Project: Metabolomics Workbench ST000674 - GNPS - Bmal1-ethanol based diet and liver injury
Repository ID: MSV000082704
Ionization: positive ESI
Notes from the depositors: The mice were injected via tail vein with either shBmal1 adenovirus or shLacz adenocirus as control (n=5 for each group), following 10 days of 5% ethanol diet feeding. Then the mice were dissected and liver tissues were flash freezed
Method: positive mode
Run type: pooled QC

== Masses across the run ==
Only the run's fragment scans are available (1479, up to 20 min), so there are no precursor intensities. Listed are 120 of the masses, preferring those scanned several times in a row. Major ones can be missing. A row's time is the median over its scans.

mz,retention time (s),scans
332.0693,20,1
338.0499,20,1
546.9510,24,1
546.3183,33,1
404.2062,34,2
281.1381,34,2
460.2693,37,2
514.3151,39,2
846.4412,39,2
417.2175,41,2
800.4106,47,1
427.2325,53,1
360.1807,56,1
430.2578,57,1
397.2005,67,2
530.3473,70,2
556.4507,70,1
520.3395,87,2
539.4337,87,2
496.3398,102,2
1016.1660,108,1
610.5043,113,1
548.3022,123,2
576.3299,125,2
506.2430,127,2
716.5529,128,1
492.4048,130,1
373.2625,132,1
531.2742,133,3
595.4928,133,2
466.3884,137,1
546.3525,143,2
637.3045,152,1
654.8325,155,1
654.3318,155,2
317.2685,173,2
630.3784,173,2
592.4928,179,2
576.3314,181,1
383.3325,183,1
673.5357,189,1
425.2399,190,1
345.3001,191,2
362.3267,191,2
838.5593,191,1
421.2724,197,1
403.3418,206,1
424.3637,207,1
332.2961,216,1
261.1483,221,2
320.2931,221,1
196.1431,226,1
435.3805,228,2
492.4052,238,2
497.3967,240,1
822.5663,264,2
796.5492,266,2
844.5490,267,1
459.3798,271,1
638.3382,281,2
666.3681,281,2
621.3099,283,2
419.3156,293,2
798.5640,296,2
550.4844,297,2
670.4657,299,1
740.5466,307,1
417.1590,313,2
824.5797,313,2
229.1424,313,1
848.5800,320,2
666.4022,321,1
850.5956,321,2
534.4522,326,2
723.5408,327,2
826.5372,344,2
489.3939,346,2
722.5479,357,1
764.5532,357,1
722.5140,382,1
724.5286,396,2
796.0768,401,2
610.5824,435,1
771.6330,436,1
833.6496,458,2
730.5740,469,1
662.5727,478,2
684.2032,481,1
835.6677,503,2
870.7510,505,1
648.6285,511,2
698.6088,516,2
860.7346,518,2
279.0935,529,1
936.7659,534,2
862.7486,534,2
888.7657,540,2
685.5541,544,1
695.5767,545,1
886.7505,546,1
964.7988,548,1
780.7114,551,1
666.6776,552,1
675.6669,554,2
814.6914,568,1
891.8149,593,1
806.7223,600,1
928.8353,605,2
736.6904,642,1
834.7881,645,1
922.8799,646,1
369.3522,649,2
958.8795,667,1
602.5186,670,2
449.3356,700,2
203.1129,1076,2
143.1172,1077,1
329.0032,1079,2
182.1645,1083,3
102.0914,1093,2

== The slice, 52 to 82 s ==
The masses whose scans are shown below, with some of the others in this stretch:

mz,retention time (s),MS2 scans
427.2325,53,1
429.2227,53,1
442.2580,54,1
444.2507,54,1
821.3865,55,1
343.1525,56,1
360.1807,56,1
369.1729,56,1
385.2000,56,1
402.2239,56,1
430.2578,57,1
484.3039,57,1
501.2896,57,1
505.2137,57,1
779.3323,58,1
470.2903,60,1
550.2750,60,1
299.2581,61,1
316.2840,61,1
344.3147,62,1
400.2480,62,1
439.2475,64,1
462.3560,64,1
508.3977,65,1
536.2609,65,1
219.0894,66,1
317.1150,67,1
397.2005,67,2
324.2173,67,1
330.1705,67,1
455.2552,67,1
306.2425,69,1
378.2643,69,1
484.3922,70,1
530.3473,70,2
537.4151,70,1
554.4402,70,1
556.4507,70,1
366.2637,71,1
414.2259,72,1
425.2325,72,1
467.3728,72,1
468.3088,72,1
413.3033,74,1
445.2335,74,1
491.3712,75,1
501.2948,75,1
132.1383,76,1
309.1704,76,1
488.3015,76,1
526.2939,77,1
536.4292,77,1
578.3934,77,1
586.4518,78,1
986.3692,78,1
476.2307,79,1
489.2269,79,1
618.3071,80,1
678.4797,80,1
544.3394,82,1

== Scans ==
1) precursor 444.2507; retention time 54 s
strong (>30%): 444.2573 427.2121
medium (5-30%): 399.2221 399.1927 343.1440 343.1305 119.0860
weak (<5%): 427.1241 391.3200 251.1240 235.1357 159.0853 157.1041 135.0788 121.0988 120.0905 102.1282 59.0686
Precursor loses C2H7N to 399.1927. Small ions: 119.0860 C9H11+, 102.1282 C6H16N+. Formula: undetermined. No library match.

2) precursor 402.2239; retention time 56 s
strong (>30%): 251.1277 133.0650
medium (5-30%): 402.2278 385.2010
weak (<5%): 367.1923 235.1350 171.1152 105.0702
Fragment formulas: 385.2010 C23H29O5+, 251.1277 C14H19O4+, 235.1350 C14H19O3+, 133.0650 C9H9O+. Tentative composition C23H32NO5+.

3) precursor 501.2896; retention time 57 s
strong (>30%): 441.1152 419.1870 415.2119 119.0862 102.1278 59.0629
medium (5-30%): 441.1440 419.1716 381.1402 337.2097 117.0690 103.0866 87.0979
Small ions: 119.0862 C9H11+, 103.0866 C4H11N2O+, 102.1278 C6H16N+. Formula: undetermined. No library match.

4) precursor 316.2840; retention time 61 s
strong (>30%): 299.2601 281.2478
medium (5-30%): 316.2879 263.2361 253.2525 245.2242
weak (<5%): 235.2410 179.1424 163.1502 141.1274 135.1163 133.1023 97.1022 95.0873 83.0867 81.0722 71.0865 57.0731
Assigned ions: 299.2601 C18H35O3+, 281.2478 C18H33O2+, 263.2361 C18H31O+, 253.2525 C17H33O+. Ion C18H38NO3+, likely [M+NH4]+ of C18H34O3; structure open. Likely class: Fatty Acyls.
Structure candidates for C18H34O3 [M+NH4]+, most likely first:
- 0.19 10-Oxooctadecanoic acid, CCCCCCCCC(=O)CCCCCCCCC(=O)O
- 0.13 FA 18:1+1O, CCCCCCCCC1OC1CCCCCCCC(=O)O
- 0.10 9-Oxooctadecanoic acid, CCCCCCCCCC(=O)CCCCCCCC(=O)O
- 0.03 8-oxo-octadecanoic acid, CCCCCCCCCCC(=O)CCCCCCC(=O)O
- 0.03 12-Oxooctadecanoic acid, CCCCCCC(=O)CCCCCCCCCCC(=O)O
- 0.52 something else

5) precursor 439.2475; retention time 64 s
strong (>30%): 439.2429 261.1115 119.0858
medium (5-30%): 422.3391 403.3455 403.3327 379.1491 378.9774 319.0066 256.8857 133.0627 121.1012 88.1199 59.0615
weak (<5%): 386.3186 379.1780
Small ions: 121.1012 C9H13+, 119.0858 C9H11+, 59.0615 C2H7N2+. Formula: undetermined. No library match.

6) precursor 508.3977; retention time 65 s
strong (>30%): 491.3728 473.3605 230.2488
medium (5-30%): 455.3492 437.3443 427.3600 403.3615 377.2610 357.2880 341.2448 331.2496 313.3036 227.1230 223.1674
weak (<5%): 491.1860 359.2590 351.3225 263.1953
Fragments: 473.3605 C30H49O4+, 230.2488 C14H32NO+. The ion is C30H54NO5+.

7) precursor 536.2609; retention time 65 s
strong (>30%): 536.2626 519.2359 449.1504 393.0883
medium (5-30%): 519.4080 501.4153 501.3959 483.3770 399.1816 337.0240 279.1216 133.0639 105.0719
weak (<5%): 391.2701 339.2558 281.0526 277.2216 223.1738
Precursor loses NH3 to 519.2359. Formula: undetermined. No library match.

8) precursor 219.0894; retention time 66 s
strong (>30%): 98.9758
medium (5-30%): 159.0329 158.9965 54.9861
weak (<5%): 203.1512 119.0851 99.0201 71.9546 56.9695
Reads as metal adduct ion.

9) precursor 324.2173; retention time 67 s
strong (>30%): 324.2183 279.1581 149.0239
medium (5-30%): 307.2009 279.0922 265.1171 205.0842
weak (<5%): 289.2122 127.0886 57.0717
The ion is C18H30NO4+. A better scan would help confirm this.

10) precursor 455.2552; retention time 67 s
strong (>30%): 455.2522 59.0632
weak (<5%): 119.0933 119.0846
The ion is C26H35N2O5+. Another ion of the same compound would help confirm this.

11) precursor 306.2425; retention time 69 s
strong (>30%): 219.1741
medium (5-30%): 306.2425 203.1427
Assigned ions: 219.1741 C15H23O+, 203.1427 C14H19O+. The ion is C19H32NO2+. Likely class: Benzene and substituted derivatives.

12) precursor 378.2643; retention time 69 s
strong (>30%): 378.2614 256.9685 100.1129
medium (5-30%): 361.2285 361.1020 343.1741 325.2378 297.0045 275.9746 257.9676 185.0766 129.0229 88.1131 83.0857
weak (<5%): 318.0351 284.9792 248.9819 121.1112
Small ions: 100.1129 C6H14N+, 88.1131 C5H14N+, 83.0857 C6H11+. Formula: undetermined. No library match.

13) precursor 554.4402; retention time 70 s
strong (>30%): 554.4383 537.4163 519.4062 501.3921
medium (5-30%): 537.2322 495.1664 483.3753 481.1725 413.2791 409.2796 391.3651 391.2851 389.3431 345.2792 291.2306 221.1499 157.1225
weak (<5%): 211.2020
Precursor loses NH3 to 537.4163, H2O + NH3 to 519.4062. Assigned ions: 537.4163 C32H57O6+, 519.4062 C32H55O5+, 501.3921 C32H53O4+, 389.3431 C26H45O2+, 291.2306 C19H31O2+, 157.1225 C9H17O2+. Tentative composition C32H60NO6+.
Structure candidates for C32H56O6 [M+NH4]+, most likely first:
- 0.06 2,3-bis(2-oxotetradecyl)but-2-enedioic acid, CCCCCCCCCCCCC(=O)CC(C(=O)O)=C(CC(=O)CCCCCCCCCCCC)C(=O)O
- 0.04 CCCCCCC1CC(C2CCC(C(=O)O)C(O)C2)C(CCCCCC)CC1C1CCC(C(=O)O)C(O)C1
- 0.90 something else

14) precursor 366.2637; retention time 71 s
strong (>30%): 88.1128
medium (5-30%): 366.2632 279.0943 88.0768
Tentative composition C21H36NO4+.
Structure candidates for C21H35NO4 [M+H]+, most likely first:
- 0.07 CCCCCCCCCCCCNC(Cc1ccc(O)c(O)c1)C(=O)O
- 0.93 something else

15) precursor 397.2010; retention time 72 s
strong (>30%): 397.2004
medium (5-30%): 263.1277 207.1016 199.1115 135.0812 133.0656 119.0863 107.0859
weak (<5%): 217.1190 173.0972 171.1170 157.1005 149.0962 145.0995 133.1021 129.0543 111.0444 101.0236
Assigned ions: 263.1277 C15H19O4+, 207.1016 C12H15O3+, 135.0812 C9H11O+, 119.0863 C9H11+. Tentative composition C24H29O5+.
Structure candidates for C24H30O6 [M+H-H2O]+, most likely first:
- 0.10 Dimethyldibenzylidene sorbitol, Cc1ccc(C2OC3COC(c4ccc(C)c(C)c4)OC3C(C(O)CO)O2)cc1C
- 0.03 Cc1cc(C)cc(C2OC3COC(c4cc(C)cc(C)c4)OC3C(C(O)CO)O2)c1
- 0.87 something else

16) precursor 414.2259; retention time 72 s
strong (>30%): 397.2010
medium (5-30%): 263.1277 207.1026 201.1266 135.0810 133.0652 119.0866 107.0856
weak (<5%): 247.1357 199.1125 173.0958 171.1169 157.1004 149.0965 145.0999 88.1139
Precursor loses NH3 to 397.2010. Fragments: 397.2010 C24H29O5+, 263.1277 C15H19O4+, 119.0866 C9H11+. Ion C24H32NO5+, likely [M+NH4]+ of C24H28O5; structure open.

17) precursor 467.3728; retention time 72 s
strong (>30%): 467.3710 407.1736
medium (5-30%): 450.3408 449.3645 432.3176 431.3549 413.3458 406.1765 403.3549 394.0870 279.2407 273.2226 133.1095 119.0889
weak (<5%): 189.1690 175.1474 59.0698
Precursor loses H2O to 449.3645, 2 H2O to 431.3549, CH2O2 + H2O to 403.3549. Assigned product ions: 449.3645 C28H49O4+, 431.3549 C28H47O3+. Tentative composition C28H51O5+.

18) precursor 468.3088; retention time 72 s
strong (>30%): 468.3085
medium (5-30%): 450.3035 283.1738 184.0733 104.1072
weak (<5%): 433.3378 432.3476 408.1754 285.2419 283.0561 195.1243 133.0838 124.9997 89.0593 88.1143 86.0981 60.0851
[M+H]+ of LPC 14:0, C22H46NO7P (rule-based lipid annotation).

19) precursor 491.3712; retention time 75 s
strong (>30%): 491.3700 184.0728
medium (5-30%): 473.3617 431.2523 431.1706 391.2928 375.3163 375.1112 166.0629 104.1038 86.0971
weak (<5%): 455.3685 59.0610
Precursor loses H2O to 473.3617. Small ions: 86.0971 C5H12N+, 59.0610 C2H7N2+. Formula: undetermined. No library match.

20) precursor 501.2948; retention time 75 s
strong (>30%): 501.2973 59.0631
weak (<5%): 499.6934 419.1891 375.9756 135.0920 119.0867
Small ions: 135.0920 C8H11N2+, 119.0867 C9H11+. Formula: undetermined. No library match.

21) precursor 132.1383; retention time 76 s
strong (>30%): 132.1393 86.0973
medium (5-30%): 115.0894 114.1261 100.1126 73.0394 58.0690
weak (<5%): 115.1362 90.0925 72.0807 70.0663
Fragments: 100.1126 C6H14N+, 90.0925 C4H12NO+, 86.0973 C5H12N+, 72.0807 C4H10N+. Ion C7H18NO+, likely [M+H]+ of C7H17NO; structure open.

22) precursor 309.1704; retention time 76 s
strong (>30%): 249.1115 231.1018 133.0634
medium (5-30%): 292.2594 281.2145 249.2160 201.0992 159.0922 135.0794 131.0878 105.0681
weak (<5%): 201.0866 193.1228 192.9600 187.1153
Tentative composition C17H25O5+. A better scan would help confirm this.

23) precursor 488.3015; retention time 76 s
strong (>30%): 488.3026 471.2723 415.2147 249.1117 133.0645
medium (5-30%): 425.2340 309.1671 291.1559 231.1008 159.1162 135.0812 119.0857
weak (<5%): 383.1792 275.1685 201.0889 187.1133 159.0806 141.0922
Fragment formulas: 471.2723 C28H39O6+, 415.2147 C24H31O6+, 249.1117 C14H17O4+, 133.0645 C9H9O+. Tentative composition C28H42NO6+.

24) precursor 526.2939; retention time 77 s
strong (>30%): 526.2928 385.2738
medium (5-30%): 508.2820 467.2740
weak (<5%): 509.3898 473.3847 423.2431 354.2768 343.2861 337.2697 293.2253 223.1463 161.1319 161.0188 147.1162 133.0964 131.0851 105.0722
LPE 22:6, C27H44NO7P, [M+H]+; lysophosphatidylethanolamine by its class-specific fragments. The chain is known only by its carbons and double bonds.

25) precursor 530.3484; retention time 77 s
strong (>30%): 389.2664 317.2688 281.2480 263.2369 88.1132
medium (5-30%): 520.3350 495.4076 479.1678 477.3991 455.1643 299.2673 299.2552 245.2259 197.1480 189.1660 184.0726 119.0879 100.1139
Small ions: 88.1132 C5H14N+. Formula: undetermined. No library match.

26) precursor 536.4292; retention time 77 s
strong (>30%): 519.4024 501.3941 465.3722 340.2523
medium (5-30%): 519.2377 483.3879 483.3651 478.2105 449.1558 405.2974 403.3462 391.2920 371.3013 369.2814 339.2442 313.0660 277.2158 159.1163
Precursor loses NH3 to 519.4024, H2O + NH3 to 501.3941. Formula: undetermined. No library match.

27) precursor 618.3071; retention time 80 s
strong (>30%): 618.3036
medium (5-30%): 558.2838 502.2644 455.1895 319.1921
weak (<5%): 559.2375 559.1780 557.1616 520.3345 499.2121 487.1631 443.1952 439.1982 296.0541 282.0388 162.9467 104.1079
Precursor loses C2H4O2 to 558.2838. Small ions: 104.1079 C5H14NO+. Commonly read as 104.1079 (choline), though other structures fit. Formula: undetermined. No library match.

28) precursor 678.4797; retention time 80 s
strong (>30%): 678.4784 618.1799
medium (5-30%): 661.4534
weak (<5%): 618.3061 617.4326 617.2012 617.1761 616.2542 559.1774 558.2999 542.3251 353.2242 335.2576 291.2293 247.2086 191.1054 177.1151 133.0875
Precursor loses NH3 to 661.4534. Tentative composition C35H68NO11+. A better scan would help confirm this.

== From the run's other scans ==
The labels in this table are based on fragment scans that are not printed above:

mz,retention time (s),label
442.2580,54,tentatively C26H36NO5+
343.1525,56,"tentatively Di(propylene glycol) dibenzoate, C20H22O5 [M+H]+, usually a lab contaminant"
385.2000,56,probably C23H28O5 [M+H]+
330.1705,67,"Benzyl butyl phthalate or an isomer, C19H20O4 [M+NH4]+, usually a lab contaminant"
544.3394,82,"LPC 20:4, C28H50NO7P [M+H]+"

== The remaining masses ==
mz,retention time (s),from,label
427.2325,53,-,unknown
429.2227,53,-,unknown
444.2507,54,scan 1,unknown
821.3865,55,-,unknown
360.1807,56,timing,"probably [M+NH4]+ of the molecule that gives 343.1525 (tentatively Di(propylene glycol) dibenzoate), usually a lab contaminant"
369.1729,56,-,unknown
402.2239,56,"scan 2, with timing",probably [M+NH4]+ of the molecule that gives 385.2000 (C23H28O5)
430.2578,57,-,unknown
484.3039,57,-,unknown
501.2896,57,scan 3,unknown
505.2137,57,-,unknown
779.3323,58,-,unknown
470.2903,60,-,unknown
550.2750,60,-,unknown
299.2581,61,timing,probably [M+H]+ of the molecule that gives 316.2840 (C18H34O3)
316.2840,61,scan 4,probably C18H34O3 [M+NH4]+
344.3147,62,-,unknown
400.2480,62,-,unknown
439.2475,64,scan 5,unknown
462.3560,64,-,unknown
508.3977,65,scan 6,C30H54NO5+
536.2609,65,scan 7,unknown
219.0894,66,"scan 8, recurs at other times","probably a metal adduct ion (perhaps background, or a peak's tail)"
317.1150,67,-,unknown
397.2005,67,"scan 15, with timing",probably [M+H]+ of the molecule that gives 414.2259 (C24H28O5)
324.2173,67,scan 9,probably C18H30NO4+
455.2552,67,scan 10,probably C26H35N2O5+
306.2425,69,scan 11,C19H32NO2+
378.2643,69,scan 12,unknown
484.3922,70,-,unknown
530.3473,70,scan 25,unknown
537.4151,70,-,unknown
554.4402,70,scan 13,tentatively C32H60NO6+
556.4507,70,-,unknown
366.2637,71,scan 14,tentatively C21H36NO4+
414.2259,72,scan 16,probably C24H28O5 [M+NH4]+
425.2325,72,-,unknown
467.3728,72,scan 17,tentatively C28H51O5+
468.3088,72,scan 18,"LPC 14:0, C22H46NO7P [M+H]+"
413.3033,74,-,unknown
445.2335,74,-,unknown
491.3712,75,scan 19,unknown
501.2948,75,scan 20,unknown
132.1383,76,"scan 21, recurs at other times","probably C7H17NO [M+H]+ (perhaps background, or a peak's tail)"
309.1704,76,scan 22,tentatively C17H25O5+
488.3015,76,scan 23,tentatively C28H42NO6+
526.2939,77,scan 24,"LPE 22:6, C27H44NO7P [M+H]+"
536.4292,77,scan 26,unknown
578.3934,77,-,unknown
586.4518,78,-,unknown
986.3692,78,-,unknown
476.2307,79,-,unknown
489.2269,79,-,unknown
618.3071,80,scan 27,unknown
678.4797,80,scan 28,tentatively C35H68NO11+

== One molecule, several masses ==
- At 56 s, 2 masses probably come from one molecule, tentatively Di(propylene glycol) dibenzoate (C20H22O5), usually a lab contaminant: 343.1525 [M+H]+ and 360.1807 [M+NH4]+.
- At 56 s, 2 masses probably come from one molecule, C23H28O5: 385.2000 [M+H]+ and 402.2239 [M+NH4]+.
- At 61 s, 2 masses probably come from one molecule, C18H34O3: 316.2840 [M+NH4]+ and 299.2581 [M+H]+.
- At 72 s, 2 masses probably come from one molecule, C24H28O5: 414.2259 [M+NH4]+ and 397.2005 [M+H]+.